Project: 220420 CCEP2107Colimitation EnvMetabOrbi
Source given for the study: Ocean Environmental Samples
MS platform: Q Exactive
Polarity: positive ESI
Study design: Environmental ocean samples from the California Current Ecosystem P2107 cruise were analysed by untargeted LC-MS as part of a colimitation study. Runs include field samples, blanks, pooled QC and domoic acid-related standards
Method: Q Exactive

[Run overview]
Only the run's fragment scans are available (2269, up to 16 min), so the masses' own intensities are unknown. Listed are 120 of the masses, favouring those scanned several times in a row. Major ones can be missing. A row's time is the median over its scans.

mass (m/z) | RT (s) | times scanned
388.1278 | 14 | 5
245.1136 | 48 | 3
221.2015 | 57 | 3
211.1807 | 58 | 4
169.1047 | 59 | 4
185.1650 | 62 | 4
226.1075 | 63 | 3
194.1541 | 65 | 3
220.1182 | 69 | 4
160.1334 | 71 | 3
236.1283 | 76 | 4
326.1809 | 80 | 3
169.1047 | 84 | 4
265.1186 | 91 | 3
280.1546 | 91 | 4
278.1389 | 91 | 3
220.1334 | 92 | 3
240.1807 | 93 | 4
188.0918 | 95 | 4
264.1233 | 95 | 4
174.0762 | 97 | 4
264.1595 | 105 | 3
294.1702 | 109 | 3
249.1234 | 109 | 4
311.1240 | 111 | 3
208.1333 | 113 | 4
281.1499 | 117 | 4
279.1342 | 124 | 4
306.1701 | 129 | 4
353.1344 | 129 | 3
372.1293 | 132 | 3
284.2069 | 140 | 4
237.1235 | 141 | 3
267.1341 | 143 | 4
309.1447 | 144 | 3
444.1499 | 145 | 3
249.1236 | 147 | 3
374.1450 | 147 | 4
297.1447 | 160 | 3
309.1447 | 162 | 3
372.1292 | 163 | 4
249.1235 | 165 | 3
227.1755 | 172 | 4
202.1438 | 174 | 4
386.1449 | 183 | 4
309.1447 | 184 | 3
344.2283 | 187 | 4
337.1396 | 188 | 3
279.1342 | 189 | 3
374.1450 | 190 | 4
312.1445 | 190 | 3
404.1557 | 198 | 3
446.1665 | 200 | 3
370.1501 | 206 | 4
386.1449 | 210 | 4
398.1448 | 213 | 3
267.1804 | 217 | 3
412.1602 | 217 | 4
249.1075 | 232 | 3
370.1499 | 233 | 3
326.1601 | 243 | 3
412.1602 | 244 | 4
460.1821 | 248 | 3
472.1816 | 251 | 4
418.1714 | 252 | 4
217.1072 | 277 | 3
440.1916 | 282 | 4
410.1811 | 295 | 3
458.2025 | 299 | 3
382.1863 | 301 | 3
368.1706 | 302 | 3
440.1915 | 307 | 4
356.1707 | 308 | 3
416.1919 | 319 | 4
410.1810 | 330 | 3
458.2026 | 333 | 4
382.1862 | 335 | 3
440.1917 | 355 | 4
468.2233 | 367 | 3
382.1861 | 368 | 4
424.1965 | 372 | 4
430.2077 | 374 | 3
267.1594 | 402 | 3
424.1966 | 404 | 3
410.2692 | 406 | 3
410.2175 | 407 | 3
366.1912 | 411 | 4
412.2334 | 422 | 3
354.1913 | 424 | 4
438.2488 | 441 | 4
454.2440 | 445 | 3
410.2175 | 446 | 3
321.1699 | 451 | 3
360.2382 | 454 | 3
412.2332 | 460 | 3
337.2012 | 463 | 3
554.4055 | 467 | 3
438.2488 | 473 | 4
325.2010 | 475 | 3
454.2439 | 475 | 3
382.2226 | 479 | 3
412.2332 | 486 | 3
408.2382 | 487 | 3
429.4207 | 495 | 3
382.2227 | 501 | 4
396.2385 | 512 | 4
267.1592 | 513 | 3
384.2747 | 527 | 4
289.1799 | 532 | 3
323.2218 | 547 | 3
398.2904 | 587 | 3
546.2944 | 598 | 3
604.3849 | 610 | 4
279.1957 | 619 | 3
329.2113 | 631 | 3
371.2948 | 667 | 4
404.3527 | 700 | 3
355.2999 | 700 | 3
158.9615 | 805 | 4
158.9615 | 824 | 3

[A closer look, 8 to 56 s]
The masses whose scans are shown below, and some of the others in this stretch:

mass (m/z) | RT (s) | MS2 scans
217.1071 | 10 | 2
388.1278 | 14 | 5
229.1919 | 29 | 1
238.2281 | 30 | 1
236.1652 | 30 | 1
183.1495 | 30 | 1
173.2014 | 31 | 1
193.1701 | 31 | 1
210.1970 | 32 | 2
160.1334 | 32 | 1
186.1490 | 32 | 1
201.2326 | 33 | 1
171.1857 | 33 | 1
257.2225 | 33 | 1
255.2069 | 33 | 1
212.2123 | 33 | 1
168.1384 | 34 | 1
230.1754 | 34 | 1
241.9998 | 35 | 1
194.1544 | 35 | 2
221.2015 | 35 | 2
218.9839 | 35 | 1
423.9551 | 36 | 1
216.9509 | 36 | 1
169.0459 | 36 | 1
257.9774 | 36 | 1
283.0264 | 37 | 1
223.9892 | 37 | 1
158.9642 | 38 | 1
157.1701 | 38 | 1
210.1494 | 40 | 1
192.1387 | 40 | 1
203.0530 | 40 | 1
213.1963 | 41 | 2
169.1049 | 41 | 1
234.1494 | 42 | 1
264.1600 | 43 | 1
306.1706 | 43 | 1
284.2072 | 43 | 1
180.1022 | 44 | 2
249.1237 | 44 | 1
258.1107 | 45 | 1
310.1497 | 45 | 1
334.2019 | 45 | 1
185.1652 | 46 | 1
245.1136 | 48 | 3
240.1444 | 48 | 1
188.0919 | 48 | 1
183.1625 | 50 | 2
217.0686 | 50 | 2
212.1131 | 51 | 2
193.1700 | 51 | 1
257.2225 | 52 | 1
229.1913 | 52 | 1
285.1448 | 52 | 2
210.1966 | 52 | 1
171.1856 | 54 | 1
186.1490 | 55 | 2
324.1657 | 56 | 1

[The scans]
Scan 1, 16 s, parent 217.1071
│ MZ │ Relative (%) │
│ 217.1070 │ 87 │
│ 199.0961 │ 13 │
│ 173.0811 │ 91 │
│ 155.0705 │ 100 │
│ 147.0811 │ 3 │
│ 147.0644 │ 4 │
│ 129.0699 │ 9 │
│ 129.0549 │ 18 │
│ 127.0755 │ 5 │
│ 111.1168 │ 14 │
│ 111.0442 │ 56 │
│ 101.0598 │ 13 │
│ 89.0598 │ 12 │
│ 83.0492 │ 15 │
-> Composition C10H17O5+; not identified further.
Annotated peaks:
217.1070 C10H17O5+ (precursor)
199.0961 C10H15O4+ (H2O lost)
173.0811 C8H13O4+ (C2H4O lost)
155.0705 C8H11O3+ (C2H6O2 lost)
129.0549 C6H9O3+ (C4H8O2 lost)
127.0755 C7H11O2+ (C3H6O3 lost)
111.1168 C8H15+
111.0442 C6H7O2+
101.0598 C5H9O2+
89.0598 C4H9O2+
83.0492 C5H7O+

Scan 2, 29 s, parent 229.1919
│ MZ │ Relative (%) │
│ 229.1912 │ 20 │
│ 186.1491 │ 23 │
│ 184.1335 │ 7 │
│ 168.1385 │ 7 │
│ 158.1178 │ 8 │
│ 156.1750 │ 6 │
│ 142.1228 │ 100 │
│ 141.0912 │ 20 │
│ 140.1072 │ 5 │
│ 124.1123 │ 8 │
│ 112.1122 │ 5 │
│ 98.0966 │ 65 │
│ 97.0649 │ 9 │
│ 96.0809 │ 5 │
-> Composition C12H25N2O2+; not identified further.
Annotated peaks:
229.1912 C12H25N2O2+ (precursor)
186.1491 C10H20NO2+ (C2H5N lost)
184.1335 C10H18NO2+ (C2H7N lost)
168.1385 C10H18NO+ (C2H7NO lost)
158.1178 C8H16NO2+ (C4H9N lost)
156.1750 C10H22N+ (C2H3NO2 lost)
142.1228 C8H16NO+ (C4H9NO lost)
141.0912 C8H13O2+ (C4H12N2 lost)
140.1072 C8H14NO+ (C4H11NO lost)
124.1123 C8H14N+
112.1122 C7H14N+
98.0966 C6H12N+
97.0649 C6H9O+
96.0809 C6H10N+

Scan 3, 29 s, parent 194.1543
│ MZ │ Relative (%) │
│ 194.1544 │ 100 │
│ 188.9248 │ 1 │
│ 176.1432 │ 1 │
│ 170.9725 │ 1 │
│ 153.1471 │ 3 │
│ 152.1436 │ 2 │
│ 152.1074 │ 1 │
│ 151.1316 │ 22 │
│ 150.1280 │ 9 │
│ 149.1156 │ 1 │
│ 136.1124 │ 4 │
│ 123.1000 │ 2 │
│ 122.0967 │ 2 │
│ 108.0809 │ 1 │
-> Ion formula probably C12H20NO+.

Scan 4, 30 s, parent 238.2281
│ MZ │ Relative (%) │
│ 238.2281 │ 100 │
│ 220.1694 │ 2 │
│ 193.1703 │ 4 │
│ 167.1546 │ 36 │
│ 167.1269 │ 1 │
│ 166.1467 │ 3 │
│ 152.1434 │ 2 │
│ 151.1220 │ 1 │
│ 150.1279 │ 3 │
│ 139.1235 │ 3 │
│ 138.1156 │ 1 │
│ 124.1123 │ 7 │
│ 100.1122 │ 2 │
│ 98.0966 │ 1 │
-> Composition C14H28N3+; not identified further.
Annotated peaks:
238.2281 C14H28N3+ (precursor)
193.1703 C12H21N2+ (C2H7N lost)
167.1546 C10H19N2+ (C4H9N lost)
152.1434 C10H18N+ (C4H10N2 lost)
150.1279 C10H16N+ (C4H12N2 lost)
139.1235 C8H15N2+ (C6H13N lost)
124.1123 C8H14N+
100.1122 C6H14N+
98.0966 C6H12N+

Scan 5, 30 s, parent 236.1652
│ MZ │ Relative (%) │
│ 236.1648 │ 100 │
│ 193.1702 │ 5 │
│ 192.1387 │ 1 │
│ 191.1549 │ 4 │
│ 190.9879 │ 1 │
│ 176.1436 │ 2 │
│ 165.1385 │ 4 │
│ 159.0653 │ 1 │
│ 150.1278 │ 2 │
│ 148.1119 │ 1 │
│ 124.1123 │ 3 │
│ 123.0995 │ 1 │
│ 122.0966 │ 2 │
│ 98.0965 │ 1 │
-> Precursor loses C2H4O2 to 176.1436. Low-mass fragments fit 150.1278 C10H16N+, 148.1119 C10H14N+, 124.1123 C8H14N+, 122.0966 C8H12N+, 98.0965 C6H12N+.

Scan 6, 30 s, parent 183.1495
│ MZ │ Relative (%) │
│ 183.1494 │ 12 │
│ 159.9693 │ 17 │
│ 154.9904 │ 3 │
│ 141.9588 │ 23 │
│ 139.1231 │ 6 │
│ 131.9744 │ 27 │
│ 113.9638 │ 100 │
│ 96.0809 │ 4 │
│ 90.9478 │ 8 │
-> Reads as inorganic or metal-containing ion.

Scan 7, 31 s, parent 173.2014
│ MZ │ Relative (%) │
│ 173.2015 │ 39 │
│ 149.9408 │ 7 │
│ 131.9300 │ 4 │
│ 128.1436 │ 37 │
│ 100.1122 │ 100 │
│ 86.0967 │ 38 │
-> Likely formula C10H24N2 ([M+H]+, ion C10H25N2+). Class: Organonitrogen compounds.
Annotated peaks:
173.2015 C10H25N2+ (precursor)
128.1436 C8H18N+ (C2H7N lost)
100.1122 C6H14N+ (C4H11N lost)
86.0967 C5H12N+ (C5H13N lost)

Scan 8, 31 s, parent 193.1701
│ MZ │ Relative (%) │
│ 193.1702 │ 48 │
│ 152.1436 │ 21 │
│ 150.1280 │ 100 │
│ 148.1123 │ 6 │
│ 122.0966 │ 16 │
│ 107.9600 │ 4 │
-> Ion formula probably C12H21N2+.
Annotated peaks:
193.1702 C12H21N2+ (precursor)
152.1436 C10H18N+ (C2H3N lost)
150.1280 C10H16N+ (C2H5N lost)
148.1123 C10H14N+ (C2H7N lost)
122.0966 C8H12N+ (C4H9N lost)

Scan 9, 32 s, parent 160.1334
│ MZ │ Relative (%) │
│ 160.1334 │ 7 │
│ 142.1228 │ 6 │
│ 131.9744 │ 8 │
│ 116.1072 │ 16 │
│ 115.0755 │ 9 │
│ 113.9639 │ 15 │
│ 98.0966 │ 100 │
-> Composition C8H18NO2+; not identified further.
Annotated peaks:
160.1334 C8H18NO2+ (precursor)
142.1228 C8H16NO+ (H2O lost)
116.1072 C6H14NO+ (C2H4O lost)
115.0755 C6H11O2+ (C2H7N lost)
98.0966 C6H12N+ (C2H6O2 lost)

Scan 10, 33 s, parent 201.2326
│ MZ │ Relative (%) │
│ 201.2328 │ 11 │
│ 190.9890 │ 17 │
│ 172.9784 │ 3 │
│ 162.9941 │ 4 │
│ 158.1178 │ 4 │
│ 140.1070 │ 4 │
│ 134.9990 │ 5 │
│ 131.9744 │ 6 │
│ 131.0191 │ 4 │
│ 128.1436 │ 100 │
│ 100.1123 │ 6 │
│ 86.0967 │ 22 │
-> Ion formula probably C12H29N2+. This spectrum alone may not be enough to confirm it.
Annotated peaks:
201.2328 C12H29N2+ (precursor)
128.1436 C8H18N+ (C4H11N lost)
100.1123 C6H14N+
86.0967 C5H12N+

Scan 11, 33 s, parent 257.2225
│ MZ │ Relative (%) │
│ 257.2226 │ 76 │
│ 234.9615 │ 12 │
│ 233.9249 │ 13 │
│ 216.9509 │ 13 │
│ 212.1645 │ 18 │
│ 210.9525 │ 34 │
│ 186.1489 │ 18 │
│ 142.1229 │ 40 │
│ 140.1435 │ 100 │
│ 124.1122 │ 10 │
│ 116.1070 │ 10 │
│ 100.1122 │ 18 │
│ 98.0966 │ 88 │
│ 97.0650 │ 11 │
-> Likely formula C14H28N2O2 ([M+H]+, ion C14H29N2O2+).
Annotated peaks:
257.2226 C14H29N2O2+ (precursor)
212.1645 C12H22NO2+ (C2H7N lost)
186.1489 C10H20NO2+ (C4H9N lost)
142.1229 C8H16NO+
140.1435 C9H18N+
124.1122 C8H14N+
116.1070 C6H14NO+
100.1122 C6H14N+
98.0966 C6H12N+
97.0650 C6H9O+

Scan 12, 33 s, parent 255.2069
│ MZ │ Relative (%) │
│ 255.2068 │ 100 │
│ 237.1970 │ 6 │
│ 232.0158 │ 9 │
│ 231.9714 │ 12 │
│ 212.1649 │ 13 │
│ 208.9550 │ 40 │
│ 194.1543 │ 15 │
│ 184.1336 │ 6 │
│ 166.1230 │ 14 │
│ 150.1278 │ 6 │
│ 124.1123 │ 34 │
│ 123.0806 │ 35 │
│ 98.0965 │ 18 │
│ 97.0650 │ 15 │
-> Precursor loses H2O to 237.1970. Low-mass fragments fit 166.1230 C10H16NO+, 150.1278 C10H16N+, 124.1123 C8H14N+, 123.0806 C8H11O+, 98.0965 C6H12N+, 97.0650 C6H9O+.

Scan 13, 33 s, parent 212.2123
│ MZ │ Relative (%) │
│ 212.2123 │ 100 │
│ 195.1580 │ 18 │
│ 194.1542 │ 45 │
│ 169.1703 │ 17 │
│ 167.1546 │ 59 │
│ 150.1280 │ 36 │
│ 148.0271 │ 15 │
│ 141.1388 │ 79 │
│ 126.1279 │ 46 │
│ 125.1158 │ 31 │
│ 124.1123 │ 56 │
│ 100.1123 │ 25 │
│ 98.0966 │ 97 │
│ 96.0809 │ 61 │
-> Ion formula probably C12H26N3+.
Annotated peaks:
212.2123 C12H26N3+ (precursor)
169.1703 C10H21N2+ (C2H5N lost)
167.1546 C10H19N2+ (C2H7N lost)
141.1388 C8H17N2+ (C4H9N lost)
126.1279 C8H16N+ (C4H10N2 lost)
124.1123 C8H14N+ (C4H12N2 lost)
100.1123 C6H14N+
98.0966 C6H12N+
96.0809 C6H10N+

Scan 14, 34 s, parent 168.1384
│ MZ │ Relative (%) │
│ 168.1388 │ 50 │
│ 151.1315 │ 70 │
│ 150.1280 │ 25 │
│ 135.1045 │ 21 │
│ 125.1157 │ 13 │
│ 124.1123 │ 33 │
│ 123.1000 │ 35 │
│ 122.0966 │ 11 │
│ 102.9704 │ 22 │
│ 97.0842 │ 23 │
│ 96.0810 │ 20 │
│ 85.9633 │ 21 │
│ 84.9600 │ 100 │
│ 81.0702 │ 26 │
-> Likely formula C10H17NO ([M+H]+, ion C10H18NO+).

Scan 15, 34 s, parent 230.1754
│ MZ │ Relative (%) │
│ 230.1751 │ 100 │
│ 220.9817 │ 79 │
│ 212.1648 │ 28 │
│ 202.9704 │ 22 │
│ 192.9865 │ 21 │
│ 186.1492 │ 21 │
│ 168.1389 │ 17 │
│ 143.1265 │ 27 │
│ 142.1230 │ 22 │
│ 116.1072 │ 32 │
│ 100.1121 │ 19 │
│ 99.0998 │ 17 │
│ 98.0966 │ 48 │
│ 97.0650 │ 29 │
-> Composition C12H24NO3+; not identified further.
Annotated peaks:
230.1751 C12H24NO3+ (precursor)
212.1648 C12H22NO2+ (H2O lost)
186.1492 C10H20NO2+ (C2H4O lost)
168.1389 C10H18NO+ (C2H6O2 lost)
142.1230 C8H16NO+ (C4H8O2 lost)
116.1072 C6H14NO+
100.1121 C6H14N+
98.0966 C6H12N+
97.0650 C6H9O+

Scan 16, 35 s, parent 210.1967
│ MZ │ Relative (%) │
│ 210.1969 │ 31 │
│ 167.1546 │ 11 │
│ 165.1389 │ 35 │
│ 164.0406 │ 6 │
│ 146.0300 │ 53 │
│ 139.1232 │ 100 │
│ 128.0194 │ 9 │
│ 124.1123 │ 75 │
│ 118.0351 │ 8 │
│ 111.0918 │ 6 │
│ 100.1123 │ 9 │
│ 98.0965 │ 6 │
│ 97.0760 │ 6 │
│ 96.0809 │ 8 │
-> Likely formula C12H23N3 ([M+H]+, ion C12H24N3+).
Annotated peaks:
210.1969 C12H24N3+ (precursor)
167.1546 C10H19N2+ (C2H5N lost)
165.1389 C10H17N2+ (C2H7N lost)
139.1232 C8H15N2+ (C4H9N lost)
124.1123 C8H14N+ (C4H10N2 lost)
111.0918 C6H11N2+ (C6H13N lost)
100.1123 C6H14N+
98.0965 C6H12N+
97.0760 C5H9N2+
96.0809 C6H10N+

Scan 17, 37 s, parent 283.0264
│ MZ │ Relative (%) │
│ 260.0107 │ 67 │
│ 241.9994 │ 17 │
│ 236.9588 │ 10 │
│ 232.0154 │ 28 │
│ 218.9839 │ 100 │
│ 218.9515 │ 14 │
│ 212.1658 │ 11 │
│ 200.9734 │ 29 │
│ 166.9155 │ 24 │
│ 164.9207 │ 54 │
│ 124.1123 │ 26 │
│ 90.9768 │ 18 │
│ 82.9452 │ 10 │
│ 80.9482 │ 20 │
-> Unassigned.

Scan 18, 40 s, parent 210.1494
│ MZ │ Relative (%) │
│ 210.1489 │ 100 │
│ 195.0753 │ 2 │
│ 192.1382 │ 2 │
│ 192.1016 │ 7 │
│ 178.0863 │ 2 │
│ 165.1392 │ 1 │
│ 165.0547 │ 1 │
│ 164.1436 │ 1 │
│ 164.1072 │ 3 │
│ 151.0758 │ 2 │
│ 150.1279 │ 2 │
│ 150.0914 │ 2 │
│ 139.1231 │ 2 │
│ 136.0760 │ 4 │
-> Likely formula C12H19NO2 ([M+H]+, ion C12H20NO2+).
Annotated peaks:
210.1489 C12H20NO2+ (precursor)
192.1382 C12H18NO+ (H2O lost)
164.1436 C11H18N+ (CH2O2 lost)
164.1072 C10H14NO+ (C2H6O lost)
151.0758 C9H11O2+ (C3H9N lost)
150.1279 C10H16N+ (C2H4O2 lost)
150.0914 C9H12NO+ (C3H8O lost)
136.0760 C8H10NO+ (C4H10O lost)

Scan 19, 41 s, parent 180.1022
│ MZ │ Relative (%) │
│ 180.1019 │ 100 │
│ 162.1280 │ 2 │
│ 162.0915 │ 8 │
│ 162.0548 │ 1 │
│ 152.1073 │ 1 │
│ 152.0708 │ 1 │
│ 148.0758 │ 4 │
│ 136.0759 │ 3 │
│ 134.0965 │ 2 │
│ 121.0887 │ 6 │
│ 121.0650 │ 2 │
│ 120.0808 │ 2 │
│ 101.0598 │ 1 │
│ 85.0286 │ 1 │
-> Likely formula C10H13NO2 ([M+H]+, ion C10H14NO2+).
Structure candidates for C10H13NO2 [M+H]+, most likely first:
fusaric acid, CCCCc1ccc(C(=O)O)nc1, p=10%
3-(5-ethyl-2-pyridinyl)propanoic acid, CCc1ccc(CCC(=O)O)nc1, p=4%
not listed, p=86%
Annotated peaks:
180.1019 C10H14NO2+ (precursor)
162.0915 C10H12NO+ (H2O lost)
152.1073 C9H14NO+ (CO lost)
152.0708 C8H10NO2+ (C2H4 lost)
148.0758 C9H10NO+ (CH4O lost)
136.0759 C8H10NO+ (C2H4O lost)
134.0965 C9H12N+ (CH2O2 lost)
121.0887 C8H11N+•
121.0650 C8H9O+ (C2H5NO lost)
120.0808 C8H10N+ (C2H4O2 lost)
101.0598 C5H9O2+ (C5H5N lost)
85.0286 C4H5O2+ (C6H9N lost)

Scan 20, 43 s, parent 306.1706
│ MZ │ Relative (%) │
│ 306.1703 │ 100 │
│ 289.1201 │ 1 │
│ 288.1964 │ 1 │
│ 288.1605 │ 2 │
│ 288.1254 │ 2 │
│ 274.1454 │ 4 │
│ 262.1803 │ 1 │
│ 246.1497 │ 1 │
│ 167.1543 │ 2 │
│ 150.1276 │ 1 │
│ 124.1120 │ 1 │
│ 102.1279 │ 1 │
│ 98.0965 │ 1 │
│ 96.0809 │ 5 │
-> Composition C17H24NO4+; not identified further.
Annotated peaks:
306.1703 C17H24NO4+ (precursor)
288.1605 C17H22NO3+ (H2O lost)
262.1803 C16H24NO2+ (CO2 lost)
246.1497 C15H20NO2+ (C2H4O2 lost)
150.1276 C10H16N+
124.1120 C8H14N+
102.1279 C6H16N+
98.0965 C6H12N+
96.0809 C6H10N+

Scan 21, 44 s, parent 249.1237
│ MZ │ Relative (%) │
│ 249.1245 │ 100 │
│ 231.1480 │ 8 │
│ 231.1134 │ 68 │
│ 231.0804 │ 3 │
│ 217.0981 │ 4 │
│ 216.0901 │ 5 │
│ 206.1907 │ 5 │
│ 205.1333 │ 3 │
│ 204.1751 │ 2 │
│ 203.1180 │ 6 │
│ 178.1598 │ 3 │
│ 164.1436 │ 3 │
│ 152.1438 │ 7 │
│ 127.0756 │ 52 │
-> Likely formula C13H16N2O3 ([M+H]+, ion C13H17N2O3+).
Structure candidates for C13H16N2O3 [M+H]+, most likely first:
Cc1c(N)c(O)c2c(C)c3n(c2c1O)CCC3O, p=5%
Cc1c(CO)c2c(n1C)C(=O)C=C(N(C)C)C2=O, p=5%
CC1=C(N2CC2)C(=O)C(CCO)=C(N2CC2)C1=O, p=3%
not listed, p=87%
Annotated peaks:
249.1245 C13H17N2O3+ (precursor)
231.1134 C13H15N2O2+ (H2O lost)
217.0981 C12H13N2O2+ (CH4O lost)
205.1333 C12H17N2O+ (CO2 lost)
203.1180 C12H15N2O+ (CH2O2 lost)
127.0756 C7H11O2+

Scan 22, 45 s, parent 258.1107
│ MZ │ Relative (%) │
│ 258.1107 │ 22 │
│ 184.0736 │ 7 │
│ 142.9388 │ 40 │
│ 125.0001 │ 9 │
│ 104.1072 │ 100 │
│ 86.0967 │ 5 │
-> Composition C8H21NO6P+; not identified further.
Annotated peaks:
258.1107 C8H21NO6P+ (precursor)
184.0736 C5H15NO4P+ (C3H6O2 lost)
125.0001 C2H6O4P+
104.1072 C5H14NO+
86.0967 C5H12N+

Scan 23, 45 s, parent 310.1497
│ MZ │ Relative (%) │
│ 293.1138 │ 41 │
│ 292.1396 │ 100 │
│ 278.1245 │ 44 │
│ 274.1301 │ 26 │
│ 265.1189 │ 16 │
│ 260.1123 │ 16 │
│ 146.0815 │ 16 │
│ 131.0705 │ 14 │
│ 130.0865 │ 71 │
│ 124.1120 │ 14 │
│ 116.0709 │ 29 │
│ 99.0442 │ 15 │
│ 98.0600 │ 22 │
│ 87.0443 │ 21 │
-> Likely formula C12H23NO8 ([M+H]+, ion C12H24NO8+).
Annotated peaks:
292.1396 C12H22NO7+ (H2O lost)
278.1245 C11H20NO7+ (CH4O lost)
260.1123 C11H18NO6+
146.0815 C6H12NO3+
131.0705 C6H11O3+
130.0865 C6H12NO2+
124.1120 C8H14N+
116.0709 C5H10NO2+
99.0442 C5H7O2+
98.0600 C5H8NO+
87.0443 C4H7O2+

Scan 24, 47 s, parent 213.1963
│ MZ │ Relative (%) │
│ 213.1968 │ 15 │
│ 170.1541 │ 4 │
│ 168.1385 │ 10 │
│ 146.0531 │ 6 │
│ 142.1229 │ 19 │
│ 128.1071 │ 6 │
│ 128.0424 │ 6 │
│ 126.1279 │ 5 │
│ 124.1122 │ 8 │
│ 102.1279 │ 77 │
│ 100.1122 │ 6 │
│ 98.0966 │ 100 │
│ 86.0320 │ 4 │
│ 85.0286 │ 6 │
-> Likely formula C12H24N2O ([M+H]+, ion C12H25N2O+).
Annotated peaks:
213.1968 C12H25N2O+ (precursor)
170.1541 C10H20NO+ (C2H5N lost)
168.1385 C10H18NO+ (C2H7N lost)
142.1229 C8H16NO+ (C4H9N lost)
128.1071 C7H14NO+ (C5H11N lost)
126.1279 C8H16N+ (C4H9NO lost)
124.1122 C8H14N+ (C4H11NO lost)
102.1279 C6H16N+
100.1122 C6H14N+
98.0966 C6H12N+

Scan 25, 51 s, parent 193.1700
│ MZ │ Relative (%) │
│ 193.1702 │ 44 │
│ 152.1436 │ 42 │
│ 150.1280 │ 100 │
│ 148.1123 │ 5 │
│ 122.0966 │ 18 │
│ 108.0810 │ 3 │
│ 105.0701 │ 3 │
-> Ion formula probably C12H21N2+.
Annotated peaks:
193.1702 C12H21N2+ (precursor)
152.1436 C10H18N+ (C2H3N lost)
150.1280 C10H16N+ (C2H5N lost)
148.1123 C10H14N+ (C2H7N lost)
122.0966 C8H12N+ (C4H9N lost)

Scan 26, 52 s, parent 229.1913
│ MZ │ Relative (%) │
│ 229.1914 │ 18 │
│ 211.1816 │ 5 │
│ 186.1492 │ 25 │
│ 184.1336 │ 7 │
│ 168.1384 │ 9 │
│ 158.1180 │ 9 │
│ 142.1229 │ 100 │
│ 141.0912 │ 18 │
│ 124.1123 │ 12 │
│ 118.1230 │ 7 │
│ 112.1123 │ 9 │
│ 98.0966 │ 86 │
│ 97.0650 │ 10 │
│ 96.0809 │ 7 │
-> Composition C12H25N2O2+; not identified further.
Annotated peaks:
229.1914 C12H25N2O2+ (precursor)
211.1816 C12H23N2O+ (H2O lost)
186.1492 C10H20NO2+ (C2H5N lost)
184.1336 C10H18NO2+ (C2H7N lost)
168.1384 C10H18NO+ (C2H7NO lost)
158.1180 C8H16NO2+ (C4H9N lost)
142.1229 C8H16NO+ (C4H9NO lost)
141.0912 C8H13O2+ (C4H12N2 lost)
124.1123 C8H14N+
118.1230 C6H16NO+
112.1123 C7H14N+
98.0966 C6H12N+
97.0650 C6H9O+
96.0809 C6H10N+

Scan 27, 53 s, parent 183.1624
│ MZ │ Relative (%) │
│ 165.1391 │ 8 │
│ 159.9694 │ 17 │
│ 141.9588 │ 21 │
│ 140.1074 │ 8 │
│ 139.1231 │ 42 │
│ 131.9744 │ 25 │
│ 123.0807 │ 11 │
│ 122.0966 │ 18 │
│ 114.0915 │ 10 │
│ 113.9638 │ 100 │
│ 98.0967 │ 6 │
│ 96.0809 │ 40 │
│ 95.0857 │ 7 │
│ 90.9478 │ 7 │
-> Low-mass fragments fit 140.1074 C8H14NO+, 139.1231 C8H15N2+, 122.0966 C8H12N+, 114.0915 C6H12NO+, 98.0967 C6H12N+, 96.0809 C6H10N+.

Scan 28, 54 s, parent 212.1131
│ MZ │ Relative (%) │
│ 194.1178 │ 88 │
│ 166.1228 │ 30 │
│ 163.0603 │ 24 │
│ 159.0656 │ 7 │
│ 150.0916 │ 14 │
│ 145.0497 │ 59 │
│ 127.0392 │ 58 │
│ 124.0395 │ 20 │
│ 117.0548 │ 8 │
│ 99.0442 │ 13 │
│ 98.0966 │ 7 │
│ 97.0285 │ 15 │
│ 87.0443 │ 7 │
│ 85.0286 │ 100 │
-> Composition C7H18NO6+; not identified further.
Annotated peaks:
163.0603 C6H11O5+
159.0656 C7H11O4+ (2 H2O + NH3 lost)
145.0497 C6H9O4+
127.0392 C6H7O3+
117.0548 C5H9O3+
99.0442 C5H7O2+
97.0285 C5H5O2+
87.0443 C4H7O2+
85.0286 C4H5O2+

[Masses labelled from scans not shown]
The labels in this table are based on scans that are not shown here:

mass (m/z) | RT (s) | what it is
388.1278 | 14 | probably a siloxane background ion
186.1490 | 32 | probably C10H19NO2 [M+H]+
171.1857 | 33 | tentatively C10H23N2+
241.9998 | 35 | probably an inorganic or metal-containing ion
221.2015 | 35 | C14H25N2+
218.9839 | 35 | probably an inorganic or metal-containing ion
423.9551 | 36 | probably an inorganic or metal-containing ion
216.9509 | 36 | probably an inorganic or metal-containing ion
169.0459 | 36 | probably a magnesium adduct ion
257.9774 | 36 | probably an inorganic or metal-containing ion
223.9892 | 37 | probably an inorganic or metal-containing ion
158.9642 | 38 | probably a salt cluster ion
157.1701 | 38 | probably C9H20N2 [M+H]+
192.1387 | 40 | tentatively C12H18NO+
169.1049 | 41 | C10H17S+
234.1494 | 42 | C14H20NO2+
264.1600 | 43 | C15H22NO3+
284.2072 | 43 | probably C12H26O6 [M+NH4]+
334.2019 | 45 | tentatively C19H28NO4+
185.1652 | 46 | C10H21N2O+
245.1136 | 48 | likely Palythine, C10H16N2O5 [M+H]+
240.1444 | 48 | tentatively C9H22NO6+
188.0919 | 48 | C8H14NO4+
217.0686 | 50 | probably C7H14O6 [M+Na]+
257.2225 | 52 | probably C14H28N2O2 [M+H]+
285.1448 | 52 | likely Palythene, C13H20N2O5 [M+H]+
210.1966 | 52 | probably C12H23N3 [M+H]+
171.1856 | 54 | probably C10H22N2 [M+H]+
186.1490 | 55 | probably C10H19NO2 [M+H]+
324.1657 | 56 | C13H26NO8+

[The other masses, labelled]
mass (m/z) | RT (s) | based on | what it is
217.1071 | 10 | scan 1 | C10H17O5+
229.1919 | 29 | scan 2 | C12H25N2O2+
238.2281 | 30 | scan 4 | C14H28N3+
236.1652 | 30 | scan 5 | unknown
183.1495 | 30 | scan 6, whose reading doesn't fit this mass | unknown
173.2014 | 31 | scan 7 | probably C10H24N2 [M+H]+
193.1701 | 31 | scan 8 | tentatively C12H21N2+
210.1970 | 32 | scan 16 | probably C12H23N3 [M+H]+
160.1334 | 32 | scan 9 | C8H18NO2+
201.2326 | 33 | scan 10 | tentatively C12H29N2+
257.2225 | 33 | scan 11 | probably C14H28N2O2 [M+H]+
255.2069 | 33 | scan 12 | unknown
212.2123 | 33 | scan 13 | tentatively C12H26N3+
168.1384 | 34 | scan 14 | probably C10H17NO [M+H]+
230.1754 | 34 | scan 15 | C12H24NO3+
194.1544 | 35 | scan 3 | tentatively C12H20NO+
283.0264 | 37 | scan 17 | unknown
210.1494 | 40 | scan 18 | probably C12H19NO2 [M+H]+
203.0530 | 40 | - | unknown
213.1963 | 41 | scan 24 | probably C12H24N2O [M+H]+
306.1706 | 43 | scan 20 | C17H24NO4+
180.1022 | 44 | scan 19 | probably C10H13NO2 [M+H]+
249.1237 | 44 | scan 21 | probably C13H16N2O3 [M+H]+
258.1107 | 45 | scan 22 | C8H21NO6P+
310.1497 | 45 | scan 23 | probably C12H23NO8 [M+H]+
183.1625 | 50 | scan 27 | unknown
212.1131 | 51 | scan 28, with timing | probably [M+NH4]+ of the molecule that gives 217.0686 (C7H14O6)
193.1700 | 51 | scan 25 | tentatively C12H21N2+
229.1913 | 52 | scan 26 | C12H25N2O2+

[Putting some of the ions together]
- At 50 s, 2 masses probably come from one molecule, C7H14O6: 217.0686 [M+Na]+ and 212.1131 [M+NH4]+.